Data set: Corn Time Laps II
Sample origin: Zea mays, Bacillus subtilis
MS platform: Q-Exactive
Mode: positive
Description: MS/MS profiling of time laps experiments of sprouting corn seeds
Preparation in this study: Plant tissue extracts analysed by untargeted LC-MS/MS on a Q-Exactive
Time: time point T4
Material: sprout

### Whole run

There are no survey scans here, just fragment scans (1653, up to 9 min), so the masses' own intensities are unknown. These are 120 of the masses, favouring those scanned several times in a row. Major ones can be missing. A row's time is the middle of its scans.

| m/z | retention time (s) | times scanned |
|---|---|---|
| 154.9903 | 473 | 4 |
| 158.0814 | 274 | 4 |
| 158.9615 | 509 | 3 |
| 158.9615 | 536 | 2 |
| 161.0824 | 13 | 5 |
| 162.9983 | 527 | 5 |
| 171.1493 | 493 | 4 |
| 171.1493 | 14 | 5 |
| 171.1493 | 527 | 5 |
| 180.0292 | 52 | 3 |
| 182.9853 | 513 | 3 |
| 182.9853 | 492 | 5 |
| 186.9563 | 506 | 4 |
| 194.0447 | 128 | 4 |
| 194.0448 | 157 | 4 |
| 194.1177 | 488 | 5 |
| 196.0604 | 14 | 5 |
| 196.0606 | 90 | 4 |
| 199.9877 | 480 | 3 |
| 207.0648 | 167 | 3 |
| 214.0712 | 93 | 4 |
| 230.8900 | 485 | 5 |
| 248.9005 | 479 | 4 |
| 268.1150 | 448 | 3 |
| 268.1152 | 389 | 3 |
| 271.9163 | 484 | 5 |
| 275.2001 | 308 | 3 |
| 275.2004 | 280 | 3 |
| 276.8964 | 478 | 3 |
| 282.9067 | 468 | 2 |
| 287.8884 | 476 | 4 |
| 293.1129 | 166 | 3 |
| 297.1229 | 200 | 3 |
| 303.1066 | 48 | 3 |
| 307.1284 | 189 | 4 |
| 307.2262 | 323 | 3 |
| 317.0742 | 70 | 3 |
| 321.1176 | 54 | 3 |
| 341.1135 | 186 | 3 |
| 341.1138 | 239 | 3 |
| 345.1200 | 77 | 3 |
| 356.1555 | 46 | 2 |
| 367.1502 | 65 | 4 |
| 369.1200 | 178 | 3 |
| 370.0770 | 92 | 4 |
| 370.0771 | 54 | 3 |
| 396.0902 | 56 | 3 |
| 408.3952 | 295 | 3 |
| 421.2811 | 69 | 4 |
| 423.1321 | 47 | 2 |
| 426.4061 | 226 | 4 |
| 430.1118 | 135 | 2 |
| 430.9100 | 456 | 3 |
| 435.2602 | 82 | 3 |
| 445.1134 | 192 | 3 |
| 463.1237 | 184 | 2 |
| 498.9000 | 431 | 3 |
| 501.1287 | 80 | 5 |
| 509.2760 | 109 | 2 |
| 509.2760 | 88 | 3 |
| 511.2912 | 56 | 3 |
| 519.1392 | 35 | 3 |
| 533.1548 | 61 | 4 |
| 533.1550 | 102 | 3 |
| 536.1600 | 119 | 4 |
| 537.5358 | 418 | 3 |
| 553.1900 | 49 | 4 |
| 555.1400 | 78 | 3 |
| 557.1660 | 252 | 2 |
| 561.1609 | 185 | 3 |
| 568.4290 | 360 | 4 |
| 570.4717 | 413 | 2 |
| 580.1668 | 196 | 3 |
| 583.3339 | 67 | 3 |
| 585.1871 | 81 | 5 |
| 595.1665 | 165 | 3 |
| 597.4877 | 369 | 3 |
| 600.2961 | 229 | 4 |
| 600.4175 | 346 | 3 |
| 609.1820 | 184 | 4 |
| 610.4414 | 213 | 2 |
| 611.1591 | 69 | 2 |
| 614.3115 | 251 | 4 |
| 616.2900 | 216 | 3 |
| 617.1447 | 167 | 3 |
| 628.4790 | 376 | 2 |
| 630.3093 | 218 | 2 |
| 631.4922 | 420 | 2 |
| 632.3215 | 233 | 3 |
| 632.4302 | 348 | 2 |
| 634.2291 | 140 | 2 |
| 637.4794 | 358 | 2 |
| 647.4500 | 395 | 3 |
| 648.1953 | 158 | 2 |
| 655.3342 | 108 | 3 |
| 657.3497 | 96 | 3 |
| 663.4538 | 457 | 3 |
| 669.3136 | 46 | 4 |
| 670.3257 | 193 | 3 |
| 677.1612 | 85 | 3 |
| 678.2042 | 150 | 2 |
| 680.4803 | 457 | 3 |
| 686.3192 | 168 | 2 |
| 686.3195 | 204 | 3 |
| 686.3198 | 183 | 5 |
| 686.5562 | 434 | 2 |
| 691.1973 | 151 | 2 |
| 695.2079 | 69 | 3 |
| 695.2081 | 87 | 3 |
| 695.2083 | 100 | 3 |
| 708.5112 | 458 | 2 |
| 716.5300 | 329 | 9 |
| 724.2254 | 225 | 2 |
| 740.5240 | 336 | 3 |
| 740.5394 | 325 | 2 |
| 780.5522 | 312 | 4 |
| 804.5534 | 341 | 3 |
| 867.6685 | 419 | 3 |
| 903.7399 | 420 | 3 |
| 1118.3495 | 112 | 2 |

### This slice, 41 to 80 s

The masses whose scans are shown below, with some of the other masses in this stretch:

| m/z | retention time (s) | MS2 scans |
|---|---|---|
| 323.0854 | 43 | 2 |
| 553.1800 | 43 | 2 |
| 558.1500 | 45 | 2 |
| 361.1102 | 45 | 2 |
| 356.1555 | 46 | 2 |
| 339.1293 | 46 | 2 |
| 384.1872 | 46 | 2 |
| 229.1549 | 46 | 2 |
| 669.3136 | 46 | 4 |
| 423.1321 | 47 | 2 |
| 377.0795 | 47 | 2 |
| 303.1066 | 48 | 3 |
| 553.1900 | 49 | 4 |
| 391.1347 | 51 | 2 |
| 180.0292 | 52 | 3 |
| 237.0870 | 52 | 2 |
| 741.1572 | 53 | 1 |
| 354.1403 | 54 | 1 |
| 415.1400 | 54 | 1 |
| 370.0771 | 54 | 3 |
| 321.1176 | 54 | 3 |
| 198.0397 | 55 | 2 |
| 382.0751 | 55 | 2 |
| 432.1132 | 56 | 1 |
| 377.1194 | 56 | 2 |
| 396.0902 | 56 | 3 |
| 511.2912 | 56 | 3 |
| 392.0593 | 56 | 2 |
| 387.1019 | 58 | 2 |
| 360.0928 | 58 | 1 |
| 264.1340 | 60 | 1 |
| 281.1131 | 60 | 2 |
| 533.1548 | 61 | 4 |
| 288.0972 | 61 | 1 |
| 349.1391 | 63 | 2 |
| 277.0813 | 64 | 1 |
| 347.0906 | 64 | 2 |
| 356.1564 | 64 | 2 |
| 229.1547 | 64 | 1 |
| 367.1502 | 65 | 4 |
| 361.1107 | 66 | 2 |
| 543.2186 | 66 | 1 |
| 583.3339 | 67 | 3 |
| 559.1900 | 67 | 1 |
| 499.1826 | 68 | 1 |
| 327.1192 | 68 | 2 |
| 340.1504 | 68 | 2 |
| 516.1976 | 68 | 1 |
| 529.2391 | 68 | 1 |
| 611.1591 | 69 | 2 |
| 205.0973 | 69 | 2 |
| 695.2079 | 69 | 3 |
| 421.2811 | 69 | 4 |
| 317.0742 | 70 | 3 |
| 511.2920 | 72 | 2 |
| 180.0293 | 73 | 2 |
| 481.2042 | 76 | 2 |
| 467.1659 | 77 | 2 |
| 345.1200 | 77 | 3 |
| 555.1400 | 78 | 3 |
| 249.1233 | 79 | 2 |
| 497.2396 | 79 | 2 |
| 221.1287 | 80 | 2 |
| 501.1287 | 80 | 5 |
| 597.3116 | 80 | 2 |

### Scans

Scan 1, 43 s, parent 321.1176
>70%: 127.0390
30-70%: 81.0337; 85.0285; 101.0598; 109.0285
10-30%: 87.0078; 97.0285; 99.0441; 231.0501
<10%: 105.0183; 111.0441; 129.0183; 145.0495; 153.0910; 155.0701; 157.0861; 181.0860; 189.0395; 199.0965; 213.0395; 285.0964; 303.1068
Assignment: Composition C13H21O9+; not identified further.
Peak assignments:
  81.0337 C5H5O+
  85.0285 C4H5O2+
  87.0078 C3H3O3+
  97.0285 C5H5O2+
  99.0441 C5H7O2+
  101.0598 C5H9O2+
  105.0183 C3H5O4+
  109.0285 C6H5O2+
  111.0441 C6H7O2+
  127.0390 C6H7O3+
  145.0495 C6H9O4+
  157.0861 C8H13O3+
  181.0860 C10H13O3+
  199.0965 C10H15O4+
  231.0501 C9H11O7+
  285.0964 C13H17O7+
  303.1068 C13H19O8+

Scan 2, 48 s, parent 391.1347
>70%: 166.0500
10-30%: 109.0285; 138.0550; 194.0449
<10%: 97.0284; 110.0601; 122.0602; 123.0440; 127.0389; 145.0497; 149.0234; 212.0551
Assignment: [M+NH4]+ of C15H19NO10; a weak lead is DIMBOA + O-Hex, COc1ccc2c(c1)OC(OC1OC(CO)C(O)C(O)C1O)C(=O)N2O or something close to it.
Peak assignments:
  97.0284 C5H5O2+
  109.0285 C6H5O2+
  110.0601 C6H8NO+
  127.0389 C6H7O3+
  138.0550 C7H8NO2+
  149.0234 C8H5O3+
  166.0500 C8H8NO3+
  194.0449 C9H8NO4+

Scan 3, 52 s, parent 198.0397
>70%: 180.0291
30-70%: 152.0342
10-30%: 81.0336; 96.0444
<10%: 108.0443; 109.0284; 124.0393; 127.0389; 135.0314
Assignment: Composition C8H8NO5+; not identified further.
Peak assignments:
  81.0336 C5H5O+
  96.0444 C5H6NO+
  108.0443 C6H6NO+
  109.0284 C6H5O2+
  124.0393 C6H6NO2+
  152.0342 C7H6NO3+
  180.0291 C8H6NO4+

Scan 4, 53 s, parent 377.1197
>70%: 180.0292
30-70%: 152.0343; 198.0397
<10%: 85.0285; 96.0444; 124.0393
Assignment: C14H21N2O10+; most likely C14H17NO10 as [M+NH4]+. No structure assigned.
Peak assignments:
  152.0343 C7H6NO3+
  180.0292 C8H6NO4+
  198.0397 C8H8NO5+
Possible structures for C14H17NO10 [M+NH4]+ (probability):
  TRIBOA-glucoside, O=C1C(OC2OC(CO)C(O)C(O)C2O)Oc2cc(O)ccc2N1O (38%)
  Triglochinin, N#CC(OC1OC(CO)C(O)C(O)C1O)=C(C=CC(=O)O)CC(=O)O (3%)
  other (59%)

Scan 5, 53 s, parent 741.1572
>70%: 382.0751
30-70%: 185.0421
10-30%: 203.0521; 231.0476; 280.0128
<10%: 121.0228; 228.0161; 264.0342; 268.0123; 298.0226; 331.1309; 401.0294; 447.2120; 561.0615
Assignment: Ion formula probably C28H34N2NaO20+. This ion alone may not settle the call.
Peak assignments:
  185.0421 C6H10NaO5+
  203.0521 C6H12NaO6+
  231.0476 C7H12NaO7+
  382.0751 C14H17NNaO10+

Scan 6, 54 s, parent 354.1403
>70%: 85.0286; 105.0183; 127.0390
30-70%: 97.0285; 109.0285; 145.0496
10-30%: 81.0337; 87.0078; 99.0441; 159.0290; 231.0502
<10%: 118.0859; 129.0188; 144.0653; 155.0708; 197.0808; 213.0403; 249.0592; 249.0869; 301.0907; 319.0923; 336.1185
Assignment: C13H24NO10+; most likely C13H20O10 as [M+NH4]+. No structure assigned.
Peak assignments:
  81.0337 C5H5O+
  85.0286 C4H5O2+
  87.0078 C3H3O3+
  97.0285 C5H5O2+
  99.0441 C5H7O2+
  105.0183 C3H5O4+
  109.0285 C6H5O2+
  127.0390 C6H7O3+
  145.0496 C6H9O4+
  159.0290 C6H7O5+
  197.0808 C10H13O4+
  301.0907 C13H17O8+

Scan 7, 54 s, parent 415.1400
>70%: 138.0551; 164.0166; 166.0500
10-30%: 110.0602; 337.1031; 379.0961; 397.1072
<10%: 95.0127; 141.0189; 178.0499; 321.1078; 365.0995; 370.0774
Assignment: Fragments with one fitting formula: 141.0189 C6H5O4+, 138.0551 C7H8NO2+, 110.0602 C6H8NO+, 95.0127 C5H3O2+. No confident formula. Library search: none.

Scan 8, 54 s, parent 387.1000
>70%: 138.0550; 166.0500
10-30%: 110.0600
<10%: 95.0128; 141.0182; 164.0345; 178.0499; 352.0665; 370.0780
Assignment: Fragments with one fitting formula: 138.0550 C7H8NO2+, 110.0600 C6H8NO+, 95.0128 C5H3O2+. Formula candidates: C13H20N2NaO10+, score 0.31. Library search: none.

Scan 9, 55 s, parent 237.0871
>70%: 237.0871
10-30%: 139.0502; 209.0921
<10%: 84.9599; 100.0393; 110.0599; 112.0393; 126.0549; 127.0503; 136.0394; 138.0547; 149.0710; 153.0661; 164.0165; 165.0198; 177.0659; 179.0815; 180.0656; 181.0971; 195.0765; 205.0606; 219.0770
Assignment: Composition C11H13N2O4+; not identified further.
Peak assignments:
  100.0393 C4H6NO2+
  110.0599 C6H8NO+
  112.0393 C5H6NO2+
  126.0549 C6H8NO2+
  127.0503 C5H7N2O2+
  136.0394 C7H6NO2+
  138.0547 C7H8NO2+
  139.0502 C6H7N2O2+
  149.0710 C8H9N2O+
  153.0661 C7H9N2O2+
  177.0659 C9H9N2O2+
  179.0815 C9H11N2O2+
  180.0656 C9H10NO3+
  181.0971 C9H13N2O2+
  195.0765 C9H11N2O3+
  205.0606 C10H9N2O3+
  209.0921 C10H13N2O3+
  219.0770 C11H11N2O3+
  237.0871 C11H13N2O4+ (precursor)

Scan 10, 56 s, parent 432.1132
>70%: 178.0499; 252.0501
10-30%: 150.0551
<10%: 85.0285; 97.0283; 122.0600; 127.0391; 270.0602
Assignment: Composition C17H22NO12+; not identified further.
Peak assignments:
  85.0285 C4H5O2+
  122.0600 C7H8NO+
  150.0551 C8H8NO2+
  178.0499 C9H8NO3+
  252.0501 C11H10NO6+
  270.0602 C11H12NO7+

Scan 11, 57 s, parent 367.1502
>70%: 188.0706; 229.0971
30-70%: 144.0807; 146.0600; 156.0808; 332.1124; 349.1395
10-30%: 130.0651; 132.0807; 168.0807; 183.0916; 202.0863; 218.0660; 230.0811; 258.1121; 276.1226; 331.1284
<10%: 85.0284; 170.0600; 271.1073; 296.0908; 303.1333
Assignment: Formula C17H22N2O7, ion [M+H]+. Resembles 1-beta-D-Glucopyranosyl-L-tryptophan (NC(Cc1cn(C2OC(CO)C(O)C(O)C2O)c2ccccc12)C(=O)O) but not peak for peak; possibly an isomer.
Peak assignments:
  85.0284 C4H5O2+
  130.0651 C9H8N+
  132.0807 C9H10N+
  144.0807 C10H10N+
  146.0600 C9H8NO+
  156.0808 C11H10N+
  168.0807 C12H10N+
  170.0600 C11H8NO+
  183.0916 C12H11N2+
  188.0706 C11H10NO2+
  202.0863 C12H12NO2+
  218.0660 C8H12NO6+
  229.0971 C13H13N2O2+
  230.0811 C13H12NO3+
  258.1121 C15H16NO3+
  276.1226 C15H18NO4+
  303.1333 C16H19N2O4+
  332.1124 C17H18NO6+

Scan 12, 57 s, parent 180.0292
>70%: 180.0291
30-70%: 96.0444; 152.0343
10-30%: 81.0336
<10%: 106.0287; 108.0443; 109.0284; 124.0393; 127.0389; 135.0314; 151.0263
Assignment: Composition C8H6NO4+; not identified further.
Peak assignments:
  81.0336 C5H5O+
  96.0444 C5H6NO+
  108.0443 C6H6NO+
  109.0284 C6H5O2+
  124.0393 C6H6NO2+
  135.0314 C7H5NO2+•
  152.0343 C7H6NO3+
  180.0291 C8H6NO4+ (precursor)
Possible structures for C8H5NO4 [M+H]+ (probability):
  7-hydroxy-4H-1,4-benzoxazine-2,3-dione, O=c1[nH]c2ccc(O)cc2oc1=O (28%)
  other (72%)

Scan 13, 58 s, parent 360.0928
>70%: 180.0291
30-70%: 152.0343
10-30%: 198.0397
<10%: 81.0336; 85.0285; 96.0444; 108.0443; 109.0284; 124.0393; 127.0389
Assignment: Comes out with scan 4, and the two masses fit one molecule, C14H17NO10, as [M+NH4]+ there and [M+H]+ here. The ion is then C14H18NO10+.
Peak assignments:
  96.0444 C5H6NO+
  152.0343 C7H6NO3+
  180.0291 C8H6NO4+
  198.0397 C8H8NO5+

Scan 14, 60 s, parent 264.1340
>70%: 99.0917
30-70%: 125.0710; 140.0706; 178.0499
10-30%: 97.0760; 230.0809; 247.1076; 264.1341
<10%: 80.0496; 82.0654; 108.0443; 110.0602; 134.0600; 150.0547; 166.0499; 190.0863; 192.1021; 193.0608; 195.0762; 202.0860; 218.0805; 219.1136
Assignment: Composition C13H18N3O3+; not identified further.
Peak assignments:
  97.0760 C5H9N2+
  99.0917 C5H11N2+
  108.0443 C6H6NO+
  110.0602 C6H8NO+
  125.0710 C6H9N2O+
  134.0600 C8H8NO+
  140.0706 C7H10NO2+
  150.0547 C8H8NO2+
  178.0499 C9H8NO3+
  202.0860 C12H12NO2+
  218.0805 C12H12NO3+
  247.1076 C13H15N2O3+
  264.1341 C13H18N3O3+ (precursor)

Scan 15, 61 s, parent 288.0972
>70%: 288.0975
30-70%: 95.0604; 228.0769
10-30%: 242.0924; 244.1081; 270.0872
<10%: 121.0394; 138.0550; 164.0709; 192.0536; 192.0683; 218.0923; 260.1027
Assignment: Composition C14H14N3O4+; not identified further.
Peak assignments:
  95.0604 C5H7N2+
  121.0394 C6H5N2O+
  138.0550 C7H8NO2+
  218.0923 C11H12N3O2+
  228.0769 C12H10N3O2+
  242.0924 C13H12N3O2+
  244.1081 C13H14N3O2+
  270.0872 C14H12N3O3+
  288.0975 C14H14N3O4+ (precursor)

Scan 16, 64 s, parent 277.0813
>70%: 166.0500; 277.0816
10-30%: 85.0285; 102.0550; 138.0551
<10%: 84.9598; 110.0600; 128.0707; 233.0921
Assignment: Ion formula probably C13H13N2O5+. This ion alone may not settle the call.
Peak assignments:
  85.0285 C4H5O2+
  102.0550 C4H8NO2+
  138.0551 C7H8NO2+
  166.0500 C8H8NO3+
  233.0921 C12H13N2O3+
  277.0816 C13H13N2O5+ (precursor)

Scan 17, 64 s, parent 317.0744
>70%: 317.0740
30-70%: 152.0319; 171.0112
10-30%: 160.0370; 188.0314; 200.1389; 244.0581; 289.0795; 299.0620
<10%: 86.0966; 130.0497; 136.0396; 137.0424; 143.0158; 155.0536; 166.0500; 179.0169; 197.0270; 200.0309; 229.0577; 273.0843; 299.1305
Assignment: Ion formula probably C13H14N2NaO6+. This ion alone may not settle the call.
Peak assignments:
  130.0497 C5H8NO3+
  136.0396 C7H6NO2+
  152.0319 C5H7NNaO3+
  160.0370 C7H7NNaO2+
  166.0500 C8H8NO3+
  188.0314 C8H7NNaO3+
  200.0309 C9H7NNaO3+
  229.0577 C10H10N2NaO3+
  244.0581 C11H11NNaO4+
  273.0843 C12H14N2NaO4+
  289.0795 C12H14N2NaO5+
  317.0740 C13H14N2NaO6+ (precursor)

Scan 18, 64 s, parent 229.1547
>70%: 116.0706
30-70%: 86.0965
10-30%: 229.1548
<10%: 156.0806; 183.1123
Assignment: [M+H]+ of C11H20N2O3; a weak lead is H-Ile-Pro-OH, CCC(C)C(N)C(=O)N1CCCC1C(=O)O or something close to it.
Peak assignments:
  86.0965 C5H12N+
  116.0706 C5H10NO2+
  229.1548 C11H21N2O3+ (precursor)
Possible structures for C11H20N2O3 [M+H]+ (probability):
  H-Ile-Pro-OH, CCC(C)C(N)C(=O)N1CCCC1C(=O)O (18%)
  Leucylproline, CC(C)CC(N)C(=O)N1CCCC1C(=O)O (14%)
  other (68%)

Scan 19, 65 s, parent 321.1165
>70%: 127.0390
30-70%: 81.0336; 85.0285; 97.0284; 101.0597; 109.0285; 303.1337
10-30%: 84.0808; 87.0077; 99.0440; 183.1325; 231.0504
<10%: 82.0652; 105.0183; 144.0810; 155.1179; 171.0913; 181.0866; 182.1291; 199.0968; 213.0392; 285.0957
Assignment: Fragments with one fitting formula: 155.1179 C8H15N2O+, 127.0390 C6H7O3+, 109.0285 C6H5O2+, 105.0183 C3H5O4+, 101.0597 C5H9O2+, 99.0440 C5H7O2+, 97.0284 C5H5O2+, 87.0077 C3H3O3+, 85.0285 C4H5O2+, 84.0808 C5H10N+, 82.0652 C5H8N+, 81.0336 C5H5O+. No confident formula. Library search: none.

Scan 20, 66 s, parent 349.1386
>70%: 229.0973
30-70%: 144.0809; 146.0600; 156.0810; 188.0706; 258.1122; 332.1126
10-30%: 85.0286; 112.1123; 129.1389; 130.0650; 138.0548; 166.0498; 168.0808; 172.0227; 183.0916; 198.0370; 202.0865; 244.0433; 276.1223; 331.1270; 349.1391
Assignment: Appears at about the same time as scan 11, and the two masses fit one molecule, C17H22N2O7, as [M+H]+ there and [M+H-H2O]+ here. The ion is then C17H21N2O6+.
Peak assignments:
  85.0286 C4H5O2+
  112.1123 C7H14N+
  130.0650 C9H8N+
  138.0548 C7H8NO2+
  144.0809 C10H10N+
  146.0600 C9H8NO+
  156.0810 C11H10N+
  166.0498 C8H8NO3+
  168.0808 C12H10N+
  183.0916 C12H11N2+
  188.0706 C11H10NO2+
  202.0865 C12H12NO2+
  229.0973 C13H13N2O2+
  258.1122 C15H16NO3+
  276.1223 C15H18NO4+
  332.1126 C17H18NO6+
  349.1391 C17H21N2O6+ (precursor)

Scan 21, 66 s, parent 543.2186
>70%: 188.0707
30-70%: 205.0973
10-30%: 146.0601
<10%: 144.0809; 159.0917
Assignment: Formula candidates: C24H35N2O12+, score 0.62. If C24H35N2O12+: peaks explained: 205.0973 C11H13N2O2+, 188.0707 C11H10NO2+, 146.0601 C9H8NO+. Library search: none.

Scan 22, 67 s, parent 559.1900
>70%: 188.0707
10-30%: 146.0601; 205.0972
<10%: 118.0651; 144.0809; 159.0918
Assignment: Formula candidates: C20H36N2O14P+, score 0.14; C25H32N2NaO11+, score 0.10. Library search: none.

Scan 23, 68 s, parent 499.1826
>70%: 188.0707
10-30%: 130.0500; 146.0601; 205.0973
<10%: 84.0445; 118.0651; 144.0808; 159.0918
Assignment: Ion formula probably C24H27N4O8+.
Peak assignments:
  84.0445 C4H6NO+
  130.0500 C5H8NO3+
  146.0601 C9H8NO+
  188.0707 C11H10NO2+
  205.0973 C11H13N2O2+

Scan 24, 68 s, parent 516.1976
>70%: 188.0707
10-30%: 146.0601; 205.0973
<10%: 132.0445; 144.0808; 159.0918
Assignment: Formula candidates: C25H30N3O9+, score 0.43. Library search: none.

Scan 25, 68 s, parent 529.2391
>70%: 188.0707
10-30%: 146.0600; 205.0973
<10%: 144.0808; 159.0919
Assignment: Formula candidates: C24H37N2O11+, score 0.66. If C24H37N2O11+: assigned ions: 205.0973 C11H13N2O2+, 188.0707 C11H10NO2+, 146.0600 C9H8NO+. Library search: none.

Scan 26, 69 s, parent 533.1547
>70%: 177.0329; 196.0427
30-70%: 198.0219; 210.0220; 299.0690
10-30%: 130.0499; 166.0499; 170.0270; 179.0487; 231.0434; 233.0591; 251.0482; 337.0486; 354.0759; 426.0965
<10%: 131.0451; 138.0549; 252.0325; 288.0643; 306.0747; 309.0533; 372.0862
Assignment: C20H29N4O11S+; most likely C20H28N4O11S as [M+H]+. No structure assigned.
Peak assignments:
  130.0499 C5H8NO3+
  131.0451 C4H7N2O3+
  138.0549 C7H8NO2+
  166.0499 C8H8NO3+
  170.0270 C7H8NO2S+
  196.0427 C9H10NO2S+
  198.0219 C8H8NO3S+
  210.0220 C9H8NO3S+
  252.0325 C11H10NO4S+
  299.0690 C12H15N2O5S+
  306.0747 C10H16N3O6S+
  309.0533 C13H13N2O5S+
  337.0486 C14H13N2O6S+
  354.0759 C14H16N3O6S+
  372.0862 C14H18N3O7S+
  426.0965 C17H20N3O8S+

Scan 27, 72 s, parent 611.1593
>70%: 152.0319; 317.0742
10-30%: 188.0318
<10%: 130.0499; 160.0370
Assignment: Ion formula probably C26H28N4NaO12+.
Peak assignments:
  152.0319 C5H7NNaO3+
  188.0318 C8H7NNaO3+

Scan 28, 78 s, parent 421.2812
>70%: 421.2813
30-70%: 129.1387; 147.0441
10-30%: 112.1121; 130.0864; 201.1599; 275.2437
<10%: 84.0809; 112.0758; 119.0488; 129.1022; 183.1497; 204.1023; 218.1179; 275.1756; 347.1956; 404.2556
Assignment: C22H37N4O4+; most likely C22H36N4O4 as [M+H]+. No structure assigned.
Peak assignments:
  84.0809 C5H10N+
  112.1121 C7H14N+
  129.1387 C7H17N2+
  130.0864 C6H12NO2+
  147.0441 C9H7O2+
  201.1599 C10H21N2O2+
  204.1023 C12H14NO2+
  218.1179 C13H16NO2+
  275.1756 C16H23N2O2+
  275.2437 C13H31N4O2+
  347.1956 C19H27N2O4+
  404.2556 C22H34N3O4+
  421.2813 C22H37N4O4+ (precursor)

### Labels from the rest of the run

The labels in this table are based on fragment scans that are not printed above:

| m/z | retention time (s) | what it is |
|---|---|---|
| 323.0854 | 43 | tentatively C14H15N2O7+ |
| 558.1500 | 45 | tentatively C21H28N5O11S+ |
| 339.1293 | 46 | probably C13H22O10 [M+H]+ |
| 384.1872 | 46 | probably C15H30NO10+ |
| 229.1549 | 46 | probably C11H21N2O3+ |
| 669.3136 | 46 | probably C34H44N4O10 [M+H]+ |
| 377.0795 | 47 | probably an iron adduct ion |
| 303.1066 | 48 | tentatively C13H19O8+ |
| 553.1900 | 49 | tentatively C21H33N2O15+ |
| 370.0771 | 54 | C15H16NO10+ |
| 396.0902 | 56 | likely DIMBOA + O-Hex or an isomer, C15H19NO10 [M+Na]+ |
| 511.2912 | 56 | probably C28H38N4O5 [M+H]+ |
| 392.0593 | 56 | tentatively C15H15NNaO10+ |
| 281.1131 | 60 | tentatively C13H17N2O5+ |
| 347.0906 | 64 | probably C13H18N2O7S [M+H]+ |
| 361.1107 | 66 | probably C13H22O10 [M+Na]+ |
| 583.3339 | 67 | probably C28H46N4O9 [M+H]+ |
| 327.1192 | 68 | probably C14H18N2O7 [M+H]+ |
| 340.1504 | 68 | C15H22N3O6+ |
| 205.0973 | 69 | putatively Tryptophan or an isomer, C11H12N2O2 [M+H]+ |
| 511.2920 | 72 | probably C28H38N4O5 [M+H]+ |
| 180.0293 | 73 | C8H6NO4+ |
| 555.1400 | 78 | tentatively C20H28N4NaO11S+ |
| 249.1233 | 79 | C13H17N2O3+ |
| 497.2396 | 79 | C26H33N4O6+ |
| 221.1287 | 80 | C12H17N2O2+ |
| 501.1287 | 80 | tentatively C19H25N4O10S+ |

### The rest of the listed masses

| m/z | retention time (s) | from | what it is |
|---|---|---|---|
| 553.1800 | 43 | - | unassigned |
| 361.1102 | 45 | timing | probably [M+Na]+ of the molecule that gives 339.1293 (C13H22O10) |
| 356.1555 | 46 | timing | probably [M+NH4]+ of the molecule that gives 339.1293 (C13H22O10) |
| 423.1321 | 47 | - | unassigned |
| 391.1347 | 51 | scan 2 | tentatively DIMBOA + O-Hex or an isomer, C15H19NO10 [M+NH4]+ |
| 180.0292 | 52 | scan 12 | C8H6NO4+ |
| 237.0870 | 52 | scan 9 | C11H13N2O4+ |
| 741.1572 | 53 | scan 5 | tentatively C28H34N2NaO20+ |
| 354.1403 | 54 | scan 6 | probably C13H20O10 [M+NH4]+ |
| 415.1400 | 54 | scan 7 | unassigned |
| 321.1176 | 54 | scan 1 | C13H21O9+ |
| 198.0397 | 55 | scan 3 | C8H8NO5+ |
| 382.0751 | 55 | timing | probably [M+Na]+ of the molecule that gives 377.1194 (C14H17NO10) |
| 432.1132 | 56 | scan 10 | C17H22NO12+ |
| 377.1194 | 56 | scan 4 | probably C14H17NO10 [M+NH4]+ |
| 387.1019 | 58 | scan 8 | unassigned |
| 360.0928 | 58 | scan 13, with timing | probably [M+H]+ of the molecule that gives 377.1194 (C14H17NO10) |
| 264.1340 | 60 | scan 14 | C13H18N3O3+ |
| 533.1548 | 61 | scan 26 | probably C20H28N4O11S [M+H]+ |
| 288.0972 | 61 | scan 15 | C14H14N3O4+ |
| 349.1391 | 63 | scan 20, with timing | probably [M+H-H2O]+ of the molecule that gives 367.1502 (tentatively 1-beta-D-Glucopyranosyl-L-tryptophan or an isomer) |
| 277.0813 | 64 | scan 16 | tentatively C13H13N2O5+ |
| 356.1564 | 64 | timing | probably [M+NH4]+ of the molecule that gives 361.1107 (C13H22O10) |
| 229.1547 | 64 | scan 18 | tentatively H-Ile-Pro-OH or an isomer, C11H20N2O3 [M+H]+ |
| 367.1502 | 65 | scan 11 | tentatively 1-beta-D-Glucopyranosyl-L-tryptophan or an isomer, C17H22N2O7 [M+H]+ |
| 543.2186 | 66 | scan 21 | unassigned |
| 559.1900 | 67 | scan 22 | unassigned |
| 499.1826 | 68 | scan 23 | tentatively C24H27N4O8+ |
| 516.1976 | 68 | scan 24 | unassigned |
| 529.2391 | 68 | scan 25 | unassigned |
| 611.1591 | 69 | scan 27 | tentatively C26H28N4NaO12+ |
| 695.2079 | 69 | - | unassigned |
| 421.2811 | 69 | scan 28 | probably C22H36N4O4 [M+H]+ |
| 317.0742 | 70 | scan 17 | tentatively C13H14N2NaO6+ |
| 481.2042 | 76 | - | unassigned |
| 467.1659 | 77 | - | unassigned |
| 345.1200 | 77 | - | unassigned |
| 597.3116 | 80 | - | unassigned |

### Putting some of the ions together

- At 46 s, 3 masses probably come from one molecule, C13H22O10: 339.1293 [M+H]+, 361.1102 [M+Na]+ and 356.1555 [M+NH4]+.
- At 56 s, 3 masses probably come from one molecule, C14H17NO10: 377.1194 [M+NH4]+, 360.0928 [M+H]+ and 382.0751 [M+Na]+.
- At 65 s, 2 masses probably come from one molecule, tentatively 1-beta-D-Glucopyranosyl-L-tryptophan or an isomer (C17H22N2O7): 367.1502 [M+H]+ and 349.1391 [M+H-H2O]+.
- At 66 s, 2 masses probably come from one molecule, C13H22O10: 361.1107 [M+Na]+ and 356.1564 [M+NH4]+.